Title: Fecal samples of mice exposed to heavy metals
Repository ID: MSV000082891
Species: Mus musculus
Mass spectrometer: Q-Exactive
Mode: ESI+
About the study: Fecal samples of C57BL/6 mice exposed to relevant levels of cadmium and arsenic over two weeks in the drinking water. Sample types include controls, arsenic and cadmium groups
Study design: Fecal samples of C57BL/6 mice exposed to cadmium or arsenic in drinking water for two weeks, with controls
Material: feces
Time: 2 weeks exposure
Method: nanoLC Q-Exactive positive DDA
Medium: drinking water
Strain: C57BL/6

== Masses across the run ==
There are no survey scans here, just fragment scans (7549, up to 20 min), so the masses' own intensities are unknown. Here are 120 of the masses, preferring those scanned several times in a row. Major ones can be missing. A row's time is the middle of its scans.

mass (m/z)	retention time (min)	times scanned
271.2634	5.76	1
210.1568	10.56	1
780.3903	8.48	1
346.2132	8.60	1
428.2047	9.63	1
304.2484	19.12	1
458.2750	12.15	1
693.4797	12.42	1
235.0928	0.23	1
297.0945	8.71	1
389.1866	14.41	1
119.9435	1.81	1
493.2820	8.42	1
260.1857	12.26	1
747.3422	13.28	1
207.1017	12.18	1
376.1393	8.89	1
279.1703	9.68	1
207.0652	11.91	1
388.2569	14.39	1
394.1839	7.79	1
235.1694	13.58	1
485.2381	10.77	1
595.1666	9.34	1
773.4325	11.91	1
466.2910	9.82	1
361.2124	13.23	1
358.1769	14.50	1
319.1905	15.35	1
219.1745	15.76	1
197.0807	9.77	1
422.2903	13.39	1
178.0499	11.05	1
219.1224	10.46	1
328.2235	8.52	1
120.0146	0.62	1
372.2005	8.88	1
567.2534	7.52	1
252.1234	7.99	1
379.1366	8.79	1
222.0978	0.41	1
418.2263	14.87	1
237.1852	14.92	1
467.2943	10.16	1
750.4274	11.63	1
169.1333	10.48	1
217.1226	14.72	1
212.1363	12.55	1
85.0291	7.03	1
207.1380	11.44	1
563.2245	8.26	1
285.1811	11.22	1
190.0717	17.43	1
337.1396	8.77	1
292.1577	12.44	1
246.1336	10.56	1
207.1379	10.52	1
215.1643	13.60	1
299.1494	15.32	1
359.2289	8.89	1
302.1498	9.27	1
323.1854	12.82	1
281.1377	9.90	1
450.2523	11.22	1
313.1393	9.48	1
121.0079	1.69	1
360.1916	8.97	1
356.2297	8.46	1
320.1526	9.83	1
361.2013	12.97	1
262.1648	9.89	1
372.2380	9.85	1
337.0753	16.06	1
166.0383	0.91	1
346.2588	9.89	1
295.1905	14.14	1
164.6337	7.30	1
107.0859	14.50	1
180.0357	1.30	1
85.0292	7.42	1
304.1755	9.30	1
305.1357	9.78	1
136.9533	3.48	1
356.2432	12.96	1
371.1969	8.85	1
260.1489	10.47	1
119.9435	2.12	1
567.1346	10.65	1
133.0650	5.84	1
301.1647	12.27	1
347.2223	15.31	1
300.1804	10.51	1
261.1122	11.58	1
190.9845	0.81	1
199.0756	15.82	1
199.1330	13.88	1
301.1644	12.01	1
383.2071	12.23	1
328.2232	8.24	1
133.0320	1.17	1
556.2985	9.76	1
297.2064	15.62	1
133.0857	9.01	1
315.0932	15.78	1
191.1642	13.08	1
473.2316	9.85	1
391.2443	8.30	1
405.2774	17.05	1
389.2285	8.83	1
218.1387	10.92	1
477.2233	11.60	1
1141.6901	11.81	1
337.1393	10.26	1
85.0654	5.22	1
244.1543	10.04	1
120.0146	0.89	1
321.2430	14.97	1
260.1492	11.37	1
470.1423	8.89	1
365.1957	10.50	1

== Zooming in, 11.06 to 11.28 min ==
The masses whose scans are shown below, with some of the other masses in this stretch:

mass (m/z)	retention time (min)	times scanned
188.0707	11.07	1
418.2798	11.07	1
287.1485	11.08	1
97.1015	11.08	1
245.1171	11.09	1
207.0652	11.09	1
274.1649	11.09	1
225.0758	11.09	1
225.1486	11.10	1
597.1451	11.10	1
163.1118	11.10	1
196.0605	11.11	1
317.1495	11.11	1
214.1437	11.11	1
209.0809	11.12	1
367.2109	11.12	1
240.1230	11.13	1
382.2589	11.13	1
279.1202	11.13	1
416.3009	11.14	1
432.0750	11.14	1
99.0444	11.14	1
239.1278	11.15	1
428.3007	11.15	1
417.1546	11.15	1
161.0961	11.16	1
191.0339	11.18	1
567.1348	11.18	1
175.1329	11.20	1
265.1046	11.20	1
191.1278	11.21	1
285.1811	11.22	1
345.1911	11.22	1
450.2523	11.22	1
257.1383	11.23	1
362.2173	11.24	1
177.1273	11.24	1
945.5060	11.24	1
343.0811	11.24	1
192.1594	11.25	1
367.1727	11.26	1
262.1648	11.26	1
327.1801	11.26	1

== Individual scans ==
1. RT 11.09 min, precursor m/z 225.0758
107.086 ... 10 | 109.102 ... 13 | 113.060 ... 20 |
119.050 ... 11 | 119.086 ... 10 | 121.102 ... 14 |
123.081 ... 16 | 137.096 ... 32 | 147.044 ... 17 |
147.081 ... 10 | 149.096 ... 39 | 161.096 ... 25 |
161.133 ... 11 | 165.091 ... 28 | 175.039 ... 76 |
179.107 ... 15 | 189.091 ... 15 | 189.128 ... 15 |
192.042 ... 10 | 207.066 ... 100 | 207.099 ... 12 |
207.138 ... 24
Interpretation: Tentatively Sinapic acid, COc1cc(C=CC(=O)O)cc(OC)c1O (C11H12O5, [M+H]+).
Peaks:
107.086 = C8H11+ loss of C3H2O5
109.102 = C8H13+ loss of C3O5
113.060 = C6H9O2+ loss of C5H4O3
119.050 = C8H7O+ loss of C3H6O4
119.086 = C9H11+ loss of C2H2O5
123.081 = C8H11O+ loss of C3H2O4
137.096 = C9H13O+ loss of C2O4
147.044 = C9H7O2+ loss of C2H6O3
147.081 = C10H11O+ loss of CH2O4
175.039 = C10H7O3+
192.042 = C10H8O4+•
207.066 = C11H11O4+ loss of H2O
Candidates for C11H12O5 [M+H]+, with the chance of each:
Sinapic acid, COc1cc(C=CC(=O)O)cc(OC)c1O (0.64)
3-(3-hydroxy-2,4-dimethoxyphenyl)prop-2-enoic acid, COc1ccc(C=CC(=O)O)c(OC)c1O (0.04)
3-(3-hydroxy-4,5-dimethoxyphenyl)prop-2-enoic acid, COc1cc(C=CC(=O)O)cc(O)c1OC (0.04)
something else (0.28)

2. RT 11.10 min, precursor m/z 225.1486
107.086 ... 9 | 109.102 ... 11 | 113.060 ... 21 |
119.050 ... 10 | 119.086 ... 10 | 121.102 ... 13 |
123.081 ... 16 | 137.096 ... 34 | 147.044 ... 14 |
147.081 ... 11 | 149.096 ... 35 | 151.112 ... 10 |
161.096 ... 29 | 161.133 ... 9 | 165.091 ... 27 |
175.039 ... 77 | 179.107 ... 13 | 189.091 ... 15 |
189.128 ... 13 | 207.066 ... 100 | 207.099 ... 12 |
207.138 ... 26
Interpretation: Ion C13H21O3+, likely [M+H]+ of C13H20O3; structure open.
Peaks:
107.086 = C8H11+ loss of C5H10O3
109.102 = C8H13+ loss of C5H8O3
113.060 = C6H9O2+ loss of C7H12O
119.050 = C8H7O+
119.086 = C9H11+ loss of C4H10O3
121.102 = C9H13+ loss of C4H8O3
123.081 = C8H11O+ loss of C5H10O2
137.096 = C9H13O+ loss of C4H8O2
147.081 = C10H11O+
149.096 = C10H13O+ loss of C3H8O2
151.112 = C10H15O+ loss of C3H6O2
161.096 = C11H13O+
161.133 = C12H17+ loss of CH2O2 + H2O
165.091 = C10H13O2+ loss of C3H8O
179.107 = C11H15O2+ loss of C2H6O
189.128 = C13H17O+ loss of 2 H2O
207.138 = C13H19O2+ loss of H2O

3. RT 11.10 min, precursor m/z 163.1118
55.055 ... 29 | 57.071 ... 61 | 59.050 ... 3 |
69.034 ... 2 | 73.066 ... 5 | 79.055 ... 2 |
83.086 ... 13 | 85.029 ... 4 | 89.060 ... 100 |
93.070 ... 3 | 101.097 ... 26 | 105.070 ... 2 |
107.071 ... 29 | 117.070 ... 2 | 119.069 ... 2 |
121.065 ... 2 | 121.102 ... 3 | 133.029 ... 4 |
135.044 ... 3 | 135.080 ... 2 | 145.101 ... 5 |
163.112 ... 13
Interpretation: The ion is C11H15O+.

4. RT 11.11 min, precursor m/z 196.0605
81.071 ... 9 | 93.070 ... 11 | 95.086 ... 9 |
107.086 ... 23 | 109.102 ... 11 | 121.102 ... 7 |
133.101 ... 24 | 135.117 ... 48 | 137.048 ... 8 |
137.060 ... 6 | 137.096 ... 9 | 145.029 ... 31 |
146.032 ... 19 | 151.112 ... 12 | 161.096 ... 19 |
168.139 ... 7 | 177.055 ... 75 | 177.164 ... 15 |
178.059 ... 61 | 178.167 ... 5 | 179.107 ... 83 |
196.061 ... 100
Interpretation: Tentative composition C9H10NO4+. This ion alone may not settle the call. Much of the strong signal is not assigned to this ion.

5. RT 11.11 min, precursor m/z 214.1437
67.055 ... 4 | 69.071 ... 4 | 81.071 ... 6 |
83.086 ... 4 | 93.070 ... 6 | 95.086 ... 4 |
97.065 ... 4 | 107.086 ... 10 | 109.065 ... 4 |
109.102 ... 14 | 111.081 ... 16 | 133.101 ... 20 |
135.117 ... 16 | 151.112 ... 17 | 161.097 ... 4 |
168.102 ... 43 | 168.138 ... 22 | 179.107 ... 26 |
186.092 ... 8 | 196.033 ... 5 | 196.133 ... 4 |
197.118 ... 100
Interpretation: The ion is C11H20NO3+. A better scan would help confirm this.
Peaks:
67.055 = C5H7+ loss of C6H13NO3
81.071 = C6H9+ loss of C5H11NO3
83.086 = C6H11+ loss of C5H9NO3
93.070 = C7H9+ loss of C4H11NO3
97.065 = C6H9O+ loss of C5H11NO2
107.086 = C8H11+ loss of C3H9NO3
109.065 = C7H9O+ loss of C4H11NO2
109.102 = C8H13+ loss of C3H7NO3
111.081 = C7H11O+ loss of C4H9NO2
133.101 = C10H13+
135.117 = C10H15+ loss of CH5NO3
151.112 = C10H15O+ loss of CH5NO2
168.102 = C9H14NO2+ loss of C2H6O
168.138 = C10H18NO+ loss of CH2O2
179.107 = C11H15O2+ loss of H2O + NH3
197.118 = C11H17O3+ loss of NH3

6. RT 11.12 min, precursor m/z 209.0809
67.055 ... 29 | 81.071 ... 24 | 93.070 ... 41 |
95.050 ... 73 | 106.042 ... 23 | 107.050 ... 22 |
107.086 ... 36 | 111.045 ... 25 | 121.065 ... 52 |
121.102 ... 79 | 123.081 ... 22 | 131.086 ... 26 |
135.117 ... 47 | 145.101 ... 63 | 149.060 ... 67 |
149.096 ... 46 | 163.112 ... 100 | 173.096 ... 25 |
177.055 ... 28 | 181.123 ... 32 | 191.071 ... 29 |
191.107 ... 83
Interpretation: The ion is C11H13O4+.
Peaks:
67.055 = C5H7+ loss of C6H6O4
81.071 = C6H9+ loss of C5H4O4
93.070 = C7H9+ loss of C4H4O4
95.050 = C6H7O+ loss of C5H6O3
106.042 = C7H6O+•
107.050 = C7H7O+ loss of C4H6O3
107.086 = C8H11+ loss of C3H2O4
111.045 = C6H7O2+ loss of C5H6O2
121.065 = C8H9O+ loss of C3H4O3
121.102 = C9H13+ loss of C2O4
123.081 = C8H11O+ loss of C3H2O3
131.086 = C10H11+ loss of CH2O4
149.060 = C9H9O2+ loss of C2H4O2
177.055 = C10H9O3+ loss of CH4O
191.071 = C11H11O3+ loss of H2O

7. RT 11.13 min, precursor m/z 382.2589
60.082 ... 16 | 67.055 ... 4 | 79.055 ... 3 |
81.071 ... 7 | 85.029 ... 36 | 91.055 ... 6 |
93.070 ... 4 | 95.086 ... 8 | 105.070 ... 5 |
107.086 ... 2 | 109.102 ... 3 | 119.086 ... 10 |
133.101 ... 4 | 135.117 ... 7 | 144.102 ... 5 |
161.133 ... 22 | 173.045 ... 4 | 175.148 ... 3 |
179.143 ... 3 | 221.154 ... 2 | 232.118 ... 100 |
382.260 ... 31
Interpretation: The ion is C21H36NO5+. Likely class: Fatty Acyls.
Peaks:
60.082 = C3H10N+
81.071 = C6H9+
85.029 = C4H5O2+
91.055 = C7H7+
93.070 = C7H9+
95.086 = C7H11+
105.070 = C8H9+
119.086 = C9H11+
135.117 = C10H15+
144.102 = C7H14NO2+
161.133 = C12H17+
232.118 = C10H18NO5+ loss of C11H18
382.260 = precursor

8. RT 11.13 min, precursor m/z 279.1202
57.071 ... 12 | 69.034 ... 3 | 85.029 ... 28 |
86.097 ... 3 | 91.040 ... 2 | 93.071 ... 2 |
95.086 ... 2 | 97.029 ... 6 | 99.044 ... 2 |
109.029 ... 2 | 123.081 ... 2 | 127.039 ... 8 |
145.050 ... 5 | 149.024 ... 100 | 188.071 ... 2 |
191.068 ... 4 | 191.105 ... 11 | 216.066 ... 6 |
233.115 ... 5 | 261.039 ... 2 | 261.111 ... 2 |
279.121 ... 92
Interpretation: Tentative composition C13H20NaO5+. This ion alone may not settle the call.
Peaks:
57.071 = C4H9+
85.029 = C4H5O2+ loss of C9H15NaO3
97.029 = C5H5O2+ loss of C8H15NaO3
127.039 = C6H7O3+ loss of C7H13NaO2
145.050 = C6H9O4+ loss of C7H11NaO
149.024 = C8H5O3+
191.105 = C10H16NaO2+ loss of C3H4O3
233.115 = C12H18NaO3+ loss of CH2O2
279.121 = precursor

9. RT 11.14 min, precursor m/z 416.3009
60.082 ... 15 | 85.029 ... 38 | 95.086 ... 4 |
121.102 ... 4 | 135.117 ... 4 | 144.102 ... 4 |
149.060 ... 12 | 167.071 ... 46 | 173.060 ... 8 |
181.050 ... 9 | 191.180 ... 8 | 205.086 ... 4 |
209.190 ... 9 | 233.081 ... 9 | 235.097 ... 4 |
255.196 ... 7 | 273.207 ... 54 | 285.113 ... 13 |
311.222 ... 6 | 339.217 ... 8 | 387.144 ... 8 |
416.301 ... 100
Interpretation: Fragments are those of a acylcarnitine. Mass fits CAR 15:1;O2, C22H41NO6, as [M+H]+.
Peaks:
60.082 = C3H10N+
85.029 = C4H5O2+
95.086 = C7H11+
121.102 = C9H13+
135.117 = C10H15+
144.102 = C7H14NO2+
149.060 = C9H9O2+
167.071 = C9H11O3+
173.060 = C11H9O2+
181.050 = C9H9O4+
191.180 = C14H23+
205.086 = C12H13O3+
209.190 = C14H25O+
255.196 = C15H27O3+ loss of C7H15NO3
273.207 = C15H29O4+ loss of C7H13NO2
311.222 = C18H31O4+ loss of C4H11NO2
339.217 = C19H31O5+
416.301 = precursor

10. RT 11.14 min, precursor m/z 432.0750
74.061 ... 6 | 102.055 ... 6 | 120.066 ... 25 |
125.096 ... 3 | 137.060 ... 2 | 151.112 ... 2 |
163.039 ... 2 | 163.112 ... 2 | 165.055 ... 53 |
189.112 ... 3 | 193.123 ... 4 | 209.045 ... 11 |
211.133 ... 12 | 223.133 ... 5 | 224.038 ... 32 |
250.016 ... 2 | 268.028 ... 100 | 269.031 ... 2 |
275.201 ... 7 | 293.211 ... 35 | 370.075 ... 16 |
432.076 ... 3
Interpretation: By mass alone: 120.066 C4H10NO3+, 102.055 C4H8NO2+, 74.061 C3H8NO+.

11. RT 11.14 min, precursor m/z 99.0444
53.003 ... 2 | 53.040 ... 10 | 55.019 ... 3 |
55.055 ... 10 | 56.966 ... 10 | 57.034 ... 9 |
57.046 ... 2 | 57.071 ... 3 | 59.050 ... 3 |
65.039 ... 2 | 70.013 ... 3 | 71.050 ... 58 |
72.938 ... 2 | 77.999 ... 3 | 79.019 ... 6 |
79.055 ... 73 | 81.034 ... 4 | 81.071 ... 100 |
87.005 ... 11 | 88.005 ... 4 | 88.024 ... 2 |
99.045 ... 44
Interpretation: Tentative composition C5H7O2+. Much of the strong signal is not assigned to this ion.

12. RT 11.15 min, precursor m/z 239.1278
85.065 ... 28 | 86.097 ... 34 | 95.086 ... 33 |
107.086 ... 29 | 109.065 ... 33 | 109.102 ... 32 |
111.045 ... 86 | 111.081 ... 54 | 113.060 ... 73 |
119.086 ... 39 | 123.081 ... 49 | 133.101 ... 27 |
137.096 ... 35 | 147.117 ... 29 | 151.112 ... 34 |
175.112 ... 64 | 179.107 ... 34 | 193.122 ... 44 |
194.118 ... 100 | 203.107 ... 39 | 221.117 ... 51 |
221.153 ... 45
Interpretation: Precursor loses H2O to 221.117, 2 H2O to 203.107, CH2O2 to 193.122, CH2O2 + H2O to 175.112. By mass alone: 147.117 C11H15+, 133.101 C10H13+, 123.081 C8H11O+, 119.086 C9H11+, 113.060 C6H9O2+, 111.081 C7H11O+, 111.045 C6H7O2+, 109.102 C8H13+, 109.065 C7H9O+, 107.086 C8H11+, 95.086 C7H11+, 86.097 C5H12N+, 85.065 C5H9O+. Often a marker: 86.097 (leucine or isoleucine immonium); isomers are possible.

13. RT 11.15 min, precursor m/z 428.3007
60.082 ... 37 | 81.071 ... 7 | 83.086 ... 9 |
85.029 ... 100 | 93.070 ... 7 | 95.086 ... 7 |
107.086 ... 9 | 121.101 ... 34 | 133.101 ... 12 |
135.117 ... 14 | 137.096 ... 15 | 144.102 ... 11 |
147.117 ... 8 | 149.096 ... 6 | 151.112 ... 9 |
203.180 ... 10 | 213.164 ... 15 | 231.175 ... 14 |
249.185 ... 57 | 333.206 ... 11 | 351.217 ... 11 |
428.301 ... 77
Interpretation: Level 3: CAR 16:2;O2 | C23H41NO6 | [M+H]+. The places of the oxygens and of any double bond are not determined.
Peaks:
60.082 = C3H10N+
81.071 = C6H9+
83.086 = C6H11+
85.029 = C4H5O2+
93.070 = C7H9+
95.086 = C7H11+
107.086 = C8H11+
121.101 = C9H13+
133.101 = C10H13+
135.117 = C10H15+
137.096 = C9H13O+
144.102 = C7H14NO2+
147.117 = C11H15+
149.096 = C10H13O+
151.112 = C10H15O+
203.180 = C15H23+
213.164 = C16H21+
231.175 = C16H23O+
249.185 = C16H25O2+ loss of C7H17NO4
333.206 = C20H29O4+
351.217 = C20H31O5+
428.301 = precursor

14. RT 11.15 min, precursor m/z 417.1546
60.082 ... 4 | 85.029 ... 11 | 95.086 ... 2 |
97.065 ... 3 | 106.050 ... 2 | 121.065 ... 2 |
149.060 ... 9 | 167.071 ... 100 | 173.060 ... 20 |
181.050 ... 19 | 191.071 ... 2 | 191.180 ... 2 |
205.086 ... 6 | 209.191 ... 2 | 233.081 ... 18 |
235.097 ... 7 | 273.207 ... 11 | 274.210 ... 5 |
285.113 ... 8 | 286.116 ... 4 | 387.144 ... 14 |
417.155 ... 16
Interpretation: The ion is C22H25O8+.
Peaks:
85.029 = C4H5O2+
149.060 = C9H9O2+
167.071 = C9H11O3+
173.060 = C11H9O2+
181.050 = C9H9O4+
205.086 = C12H13O3+
233.081 = C13H13O4+ loss of C9H12O4
235.097 = C13H15O4+ loss of C9H10O4
285.113 = C17H17O4+ loss of C5H8O4
387.144 = C21H23O7+ loss of CH2O
417.155 = precursor
Candidates for C22H26O9 [M+H-H2O]+, with the chance of each:
Ciwujiatone, COc1cc(C(=O)C2COC(c3cc(OC)c(O)c(OC)c3)C2CO)cc(OC)c1O (0.34)
something else (0.66)

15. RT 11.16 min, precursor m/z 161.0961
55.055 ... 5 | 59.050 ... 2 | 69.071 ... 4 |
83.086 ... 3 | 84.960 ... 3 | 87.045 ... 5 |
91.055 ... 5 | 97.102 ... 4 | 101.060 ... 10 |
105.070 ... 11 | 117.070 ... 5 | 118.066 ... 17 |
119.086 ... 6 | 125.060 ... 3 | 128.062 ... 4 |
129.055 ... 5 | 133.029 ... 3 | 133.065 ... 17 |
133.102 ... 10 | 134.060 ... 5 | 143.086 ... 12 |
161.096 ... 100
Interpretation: Tentative composition C11H13O+. Possibly formed in the source.
Peaks:
55.055 = C4H7+ loss of C7H6O
59.050 = C3H7O+ loss of C8H6
69.071 = C5H9+ loss of C6H4O
91.055 = C7H7+ loss of C4H6O
105.070 = C8H9+ loss of C3H4O
117.070 = C9H9+ loss of C2H4O
119.086 = C9H11+ loss of C2H2O
128.062 = C10H8+•
133.065 = C9H9O+ loss of C2H4
133.102 = C10H13+ loss of CO
143.086 = C11H11+ loss of H2O
161.096 = precursor

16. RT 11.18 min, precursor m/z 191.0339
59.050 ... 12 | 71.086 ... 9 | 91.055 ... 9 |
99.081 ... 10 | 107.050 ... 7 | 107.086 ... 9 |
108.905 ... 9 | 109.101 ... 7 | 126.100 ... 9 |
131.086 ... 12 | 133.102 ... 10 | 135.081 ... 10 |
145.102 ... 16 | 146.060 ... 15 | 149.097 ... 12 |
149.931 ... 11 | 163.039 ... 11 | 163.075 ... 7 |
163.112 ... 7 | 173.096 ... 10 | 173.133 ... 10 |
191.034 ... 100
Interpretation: Tentative composition C10H7O4+.

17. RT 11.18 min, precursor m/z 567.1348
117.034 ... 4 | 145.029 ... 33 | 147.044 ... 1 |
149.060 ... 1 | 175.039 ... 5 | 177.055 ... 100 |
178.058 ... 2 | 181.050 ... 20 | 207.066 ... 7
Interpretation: Tentative composition C25H27O15+.
Peaks:
145.029 = C9H5O2+
175.039 = C10H7O3+
177.055 = C10H9O3+
181.050 = C9H9O4+
207.066 = C11H11O4+
Candidates for C25H26O15 [M+H]+, with the chance of each:
COc1cc(C=CC(=O)OC(C(=O)O)C(O)C(O)C(OC(=O)c2cc(OC)c(O)c(OC)c2)C(=O)O)ccc1O (in silico) (0.13)
something else (0.87)

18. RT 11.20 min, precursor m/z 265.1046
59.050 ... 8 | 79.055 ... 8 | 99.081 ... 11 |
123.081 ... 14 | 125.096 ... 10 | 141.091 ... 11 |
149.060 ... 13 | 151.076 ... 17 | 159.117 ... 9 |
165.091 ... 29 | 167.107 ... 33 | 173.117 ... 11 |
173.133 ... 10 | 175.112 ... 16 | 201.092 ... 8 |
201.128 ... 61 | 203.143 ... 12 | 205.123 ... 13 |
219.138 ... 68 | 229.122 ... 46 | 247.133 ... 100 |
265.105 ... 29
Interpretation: Tentative composition C12H18NaO5+. A better scan would help confirm this. Much of the strong signal is not assigned to this ion.

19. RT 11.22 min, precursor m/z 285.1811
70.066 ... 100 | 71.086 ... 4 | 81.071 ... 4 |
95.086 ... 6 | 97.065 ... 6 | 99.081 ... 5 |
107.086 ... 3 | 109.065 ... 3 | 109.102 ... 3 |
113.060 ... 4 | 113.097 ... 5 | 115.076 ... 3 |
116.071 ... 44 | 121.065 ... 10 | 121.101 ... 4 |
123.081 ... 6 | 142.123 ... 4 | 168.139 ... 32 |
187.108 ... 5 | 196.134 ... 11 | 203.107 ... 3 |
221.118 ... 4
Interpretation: Ion C14H25N2O4+, likely [M+H]+ of C14H24N2O4; structure open. Likely class: Carboxylic acids and derivatives.
Peaks:
70.066 = C4H8N+
81.071 = C6H9+
95.086 = C7H11+ loss of C7H14N2O4
97.065 = C6H9O+ loss of C8H16N2O3
99.081 = C6H11O+ loss of C8H14N2O3
113.097 = C7H13O+ loss of C7H12N2O3
116.071 = C5H10NO2+ loss of C9H15NO2
121.065 = C8H9O+ loss of C6H16N2O3
121.101 = C9H13+ loss of C5H12N2O4
123.081 = C8H11O+ loss of C6H14N2O3
168.139 = C10H18NO+ loss of C4H7NO3
187.108 = C8H15N2O3+ loss of C6H10O
196.134 = C11H18NO2+ loss of C3H7NO2

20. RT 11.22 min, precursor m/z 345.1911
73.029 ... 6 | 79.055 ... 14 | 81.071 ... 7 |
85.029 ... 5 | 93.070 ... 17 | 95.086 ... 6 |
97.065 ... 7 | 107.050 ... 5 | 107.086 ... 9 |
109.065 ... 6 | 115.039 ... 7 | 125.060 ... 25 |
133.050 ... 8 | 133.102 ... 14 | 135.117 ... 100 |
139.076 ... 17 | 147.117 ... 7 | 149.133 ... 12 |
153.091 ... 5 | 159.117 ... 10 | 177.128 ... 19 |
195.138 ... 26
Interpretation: Ion C17H29O7+, likely [M+H]+ of C17H28O7; structure open.
Peaks:
73.029 = C3H5O2+
79.055 = C6H7+
81.071 = C6H9+
85.029 = C4H5O2+
93.070 = C7H9+
95.086 = C7H11+
97.065 = C6H9O+
107.050 = C7H7O+
107.086 = C8H11+
109.065 = C7H9O+
115.039 = C5H7O3+
125.060 = C7H9O2+
133.050 = C5H9O4+
133.102 = C10H13+
135.117 = C10H15+
139.076 = C8H11O2+
147.117 = C11H15+ loss of C6H14O7
149.133 = C11H17+ loss of C6H12O7
153.091 = C9H13O2+ loss of C8H16O5
159.117 = C12H15+
177.128 = C12H17O+ loss of C5H12O6
195.138 = C12H19O2+ loss of C5H10O5
Candidates for C17H28O7 [M+H]+, with the chance of each:
CCC=CCC1C(CC(=O)O)CCC1OC1OCC(O)C(O)C1O (in silico) (0.13)
something else (0.87)

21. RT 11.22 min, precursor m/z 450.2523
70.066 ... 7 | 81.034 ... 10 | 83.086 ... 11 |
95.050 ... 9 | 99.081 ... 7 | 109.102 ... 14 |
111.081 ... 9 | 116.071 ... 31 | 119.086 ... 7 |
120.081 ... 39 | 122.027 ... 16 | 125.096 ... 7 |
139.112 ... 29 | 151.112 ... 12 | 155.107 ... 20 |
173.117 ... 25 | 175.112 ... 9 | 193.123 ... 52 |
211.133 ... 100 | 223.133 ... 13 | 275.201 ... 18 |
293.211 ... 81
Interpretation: Ion C21H40NO7S+, likely [M+H]+ of C21H39NO7S; structure open.
Peaks:
70.066 = C4H8N+
81.034 = C5H5O+
83.086 = C6H11+
95.050 = C6H7O+
99.081 = C6H11O+
109.102 = C8H13+
111.081 = C7H11O+
116.071 = C5H10NO2+
119.086 = C9H11+
120.081 = C8H10N+
122.027 = C3H8NO2S+
125.096 = C8H13O+
139.112 = C9H15O+
151.112 = C10H15O+
155.107 = C9H15O2+
173.117 = C9H17O3+
175.112 = C12H15O+
193.123 = C12H17O2+
211.133 = C12H19O3+
223.133 = C13H19O3+
275.201 = C18H27O2+
293.211 = C18H29O3+

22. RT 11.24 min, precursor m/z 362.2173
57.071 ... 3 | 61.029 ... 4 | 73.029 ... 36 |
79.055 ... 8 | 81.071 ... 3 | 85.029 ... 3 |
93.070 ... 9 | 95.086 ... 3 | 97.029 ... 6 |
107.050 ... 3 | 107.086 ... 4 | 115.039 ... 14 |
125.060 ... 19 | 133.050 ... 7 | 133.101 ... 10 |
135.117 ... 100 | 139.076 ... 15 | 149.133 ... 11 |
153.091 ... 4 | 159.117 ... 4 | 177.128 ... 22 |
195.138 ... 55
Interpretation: Appears at about the same time as scan 20, and together they fit one molecule, C17H28O7, as [M+H]+ there and [M+NH4]+ here. The ion is then C17H32NO7+.
Peaks:
57.071 = C4H9+
61.029 = C2H5O2+
79.055 = C6H7+
81.071 = C6H9+
85.029 = C4H5O2+
93.070 = C7H9+
95.086 = C7H11+
97.029 = C5H5O2+
107.050 = C7H7O+
107.086 = C8H11+
115.039 = C5H7O3+
125.060 = C7H9O2+
133.101 = C10H13+
135.117 = C10H15+
139.076 = C8H11O2+
149.133 = C11H17+
153.091 = C9H13O2+
159.117 = C12H15+
177.128 = C12H17O+
195.138 = C12H19O2+ loss of C5H13NO5

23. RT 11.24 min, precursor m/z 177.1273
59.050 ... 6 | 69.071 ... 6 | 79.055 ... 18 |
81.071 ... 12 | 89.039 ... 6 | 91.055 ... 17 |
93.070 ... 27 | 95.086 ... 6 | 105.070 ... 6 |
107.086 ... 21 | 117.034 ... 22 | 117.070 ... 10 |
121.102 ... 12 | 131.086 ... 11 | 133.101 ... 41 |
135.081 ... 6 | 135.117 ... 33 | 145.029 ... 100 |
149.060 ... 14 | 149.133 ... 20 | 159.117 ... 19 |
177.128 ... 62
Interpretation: The ion is C12H17O+.
Peaks:
59.050 = C3H7O+ loss of C9H10
69.071 = C5H9+ loss of C7H8O
79.055 = C6H7+ loss of C6H10O
81.071 = C6H9+ loss of C6H8O
89.039 = C7H5+ loss of C5H12O
91.055 = C7H7+ loss of C5H10O
93.070 = C7H9+ loss of C5H8O
95.086 = C7H11+ loss of C5H6O
105.070 = C8H9+ loss of C4H8O
107.086 = C8H11+ loss of C4H6O
117.070 = C9H9+ loss of C3H8O
121.102 = C9H13+ loss of C3H4O
131.086 = C10H11+ loss of C2H6O
133.101 = C10H13+ loss of C2H4O
135.081 = C9H11O+ loss of C3H6
135.117 = C10H15+ loss of C2H2O
149.133 = C11H17+ loss of CO
159.117 = C12H15+ loss of H2O
177.128 = precursor

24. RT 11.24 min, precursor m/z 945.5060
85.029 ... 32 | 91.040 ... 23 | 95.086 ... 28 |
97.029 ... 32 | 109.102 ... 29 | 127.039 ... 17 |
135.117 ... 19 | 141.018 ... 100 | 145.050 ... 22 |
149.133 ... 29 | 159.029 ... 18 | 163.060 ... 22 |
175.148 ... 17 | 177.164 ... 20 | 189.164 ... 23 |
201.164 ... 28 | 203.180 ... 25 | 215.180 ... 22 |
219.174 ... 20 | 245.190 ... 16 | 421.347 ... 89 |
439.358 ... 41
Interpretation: Ion C47H77O19+, likely [M+H]+ of C47H76O19; structure open.
Peaks:
85.029 = C4H5O2+
91.040 = C3H7O3+
95.086 = C7H11+
97.029 = C5H5O2+
109.102 = C8H13+
127.039 = C6H7O3+
135.117 = C10H15+
141.018 = C6H5O4+
145.050 = C6H9O4+
149.133 = C11H17+
159.029 = C6H7O5+
163.060 = C6H11O5+
175.148 = C13H19+
177.164 = C13H21+
189.164 = C14H21+
201.164 = C15H21+
203.180 = C15H23+
215.180 = C16H23+
219.174 = C15H23O+
245.190 = C17H25O+
421.347 = C30H45O+
439.358 = C30H47O2+
Candidates for C47H76O19 [M+H]+, with the chance of each:
Kudzusaponin SA2, CC1(C)CC2C3=CCC4C5(C)CCC(OC6OC(C(=O)O)C(O)C(O)C6OC6OC(CO)C(O)C(O)C6O)C(C)(CO)C5CCC4(C)C3(C)CCC2(C)C(OC2OCC(O)C(O)C2O)C1O (0.15)
something else (0.85)

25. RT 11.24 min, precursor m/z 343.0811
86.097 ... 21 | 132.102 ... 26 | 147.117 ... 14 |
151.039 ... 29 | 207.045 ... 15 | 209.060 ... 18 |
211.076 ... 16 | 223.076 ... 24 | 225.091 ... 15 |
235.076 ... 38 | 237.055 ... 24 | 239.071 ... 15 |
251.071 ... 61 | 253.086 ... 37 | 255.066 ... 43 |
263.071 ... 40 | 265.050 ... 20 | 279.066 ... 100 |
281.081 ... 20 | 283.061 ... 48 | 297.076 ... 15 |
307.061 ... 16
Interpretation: Precursor loses 2 H2O to 307.061, CH2O2 to 297.076, C2H4O2 to 283.061, CH2O2 + H2O to 279.066. By mass alone: 86.097 C5H12N+. Often a marker: 86.097 (leucine or isoleucine immonium); isomers are possible. Tentative formulas, best first: C13H16ClN4O5+ 0.12.

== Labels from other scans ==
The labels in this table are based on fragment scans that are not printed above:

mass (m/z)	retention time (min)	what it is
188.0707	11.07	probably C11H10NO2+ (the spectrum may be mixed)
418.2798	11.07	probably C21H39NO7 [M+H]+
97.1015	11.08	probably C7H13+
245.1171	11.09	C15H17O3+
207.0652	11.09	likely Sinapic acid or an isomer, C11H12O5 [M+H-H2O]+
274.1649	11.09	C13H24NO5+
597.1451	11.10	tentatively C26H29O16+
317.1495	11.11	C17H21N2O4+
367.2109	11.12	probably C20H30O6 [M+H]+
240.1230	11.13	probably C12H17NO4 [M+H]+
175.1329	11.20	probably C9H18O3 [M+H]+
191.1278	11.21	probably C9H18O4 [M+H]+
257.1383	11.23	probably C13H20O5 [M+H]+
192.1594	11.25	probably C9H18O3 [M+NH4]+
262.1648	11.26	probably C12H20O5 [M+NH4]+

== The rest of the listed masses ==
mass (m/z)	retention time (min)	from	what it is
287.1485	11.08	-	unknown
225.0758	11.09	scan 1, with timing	probably [M+H]+ of the molecule that gives 207.0652 (likely Sinapic acid or an isomer)
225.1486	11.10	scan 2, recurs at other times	probably C13H20O3 [M+H]+ (perhaps background, or a peak's tail)
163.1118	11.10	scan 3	probably C11H15O+
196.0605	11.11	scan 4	tentatively C9H10NO4+ (the spectrum may be mixed)
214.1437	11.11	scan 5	probably C11H20NO3+
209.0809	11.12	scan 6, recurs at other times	C11H13O4+ (perhaps background, or a peak's tail)
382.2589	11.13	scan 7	C21H36NO5+
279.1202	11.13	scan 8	tentatively C13H20NaO5+
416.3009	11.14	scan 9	CAR 15:1;O2, C22H41NO6 [M+H]+
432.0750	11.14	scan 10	unknown
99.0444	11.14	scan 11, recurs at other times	tentatively C5H7O2+ (the spectrum may be mixed) (perhaps background, or a peak's tail)
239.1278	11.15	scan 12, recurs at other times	unknown (perhaps background, or a peak's tail)
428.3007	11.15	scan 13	CAR 16:2;O2, C23H41NO6 [M+H]+
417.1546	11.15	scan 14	C22H25O8+
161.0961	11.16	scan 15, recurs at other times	tentatively C11H13O+ (perhaps background, or a peak's tail)
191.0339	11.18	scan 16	tentatively C10H7O4+
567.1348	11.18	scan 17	tentatively C25H27O15+
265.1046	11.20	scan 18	tentatively C12H18NaO5+ (the spectrum may be mixed)
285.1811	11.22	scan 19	probably C14H24N2O4 [M+H]+
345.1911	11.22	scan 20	probably C17H28O7 [M+H]+
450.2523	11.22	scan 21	probably C21H39NO7S [M+H]+
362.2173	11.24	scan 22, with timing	probably [M+NH4]+ of the molecule that gives 345.1911 (C17H28O7)
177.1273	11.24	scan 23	C12H17O+
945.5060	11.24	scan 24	probably C47H76O19 [M+H]+
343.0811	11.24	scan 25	unknown
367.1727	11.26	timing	probably [M+Na]+ of the molecule that gives 345.1911 (C17H28O7)
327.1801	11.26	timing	probably [M+H-H2O]+ of the molecule that gives 345.1911 (C17H28O7)

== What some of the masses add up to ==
- At 11.09 min, 2 masses probably come from one molecule, likely Sinapic acid or an isomer (C11H12O5): 207.0652 [M+H-H2O]+ and 225.0758 [M+H]+.
- At 11.22 min, 4 masses probably come from one molecule, C17H28O7: 345.1911 [M+H]+, 367.1727 [M+Na]+, 362.2173 [M+NH4]+ and 327.1801 [M+H-H2O]+.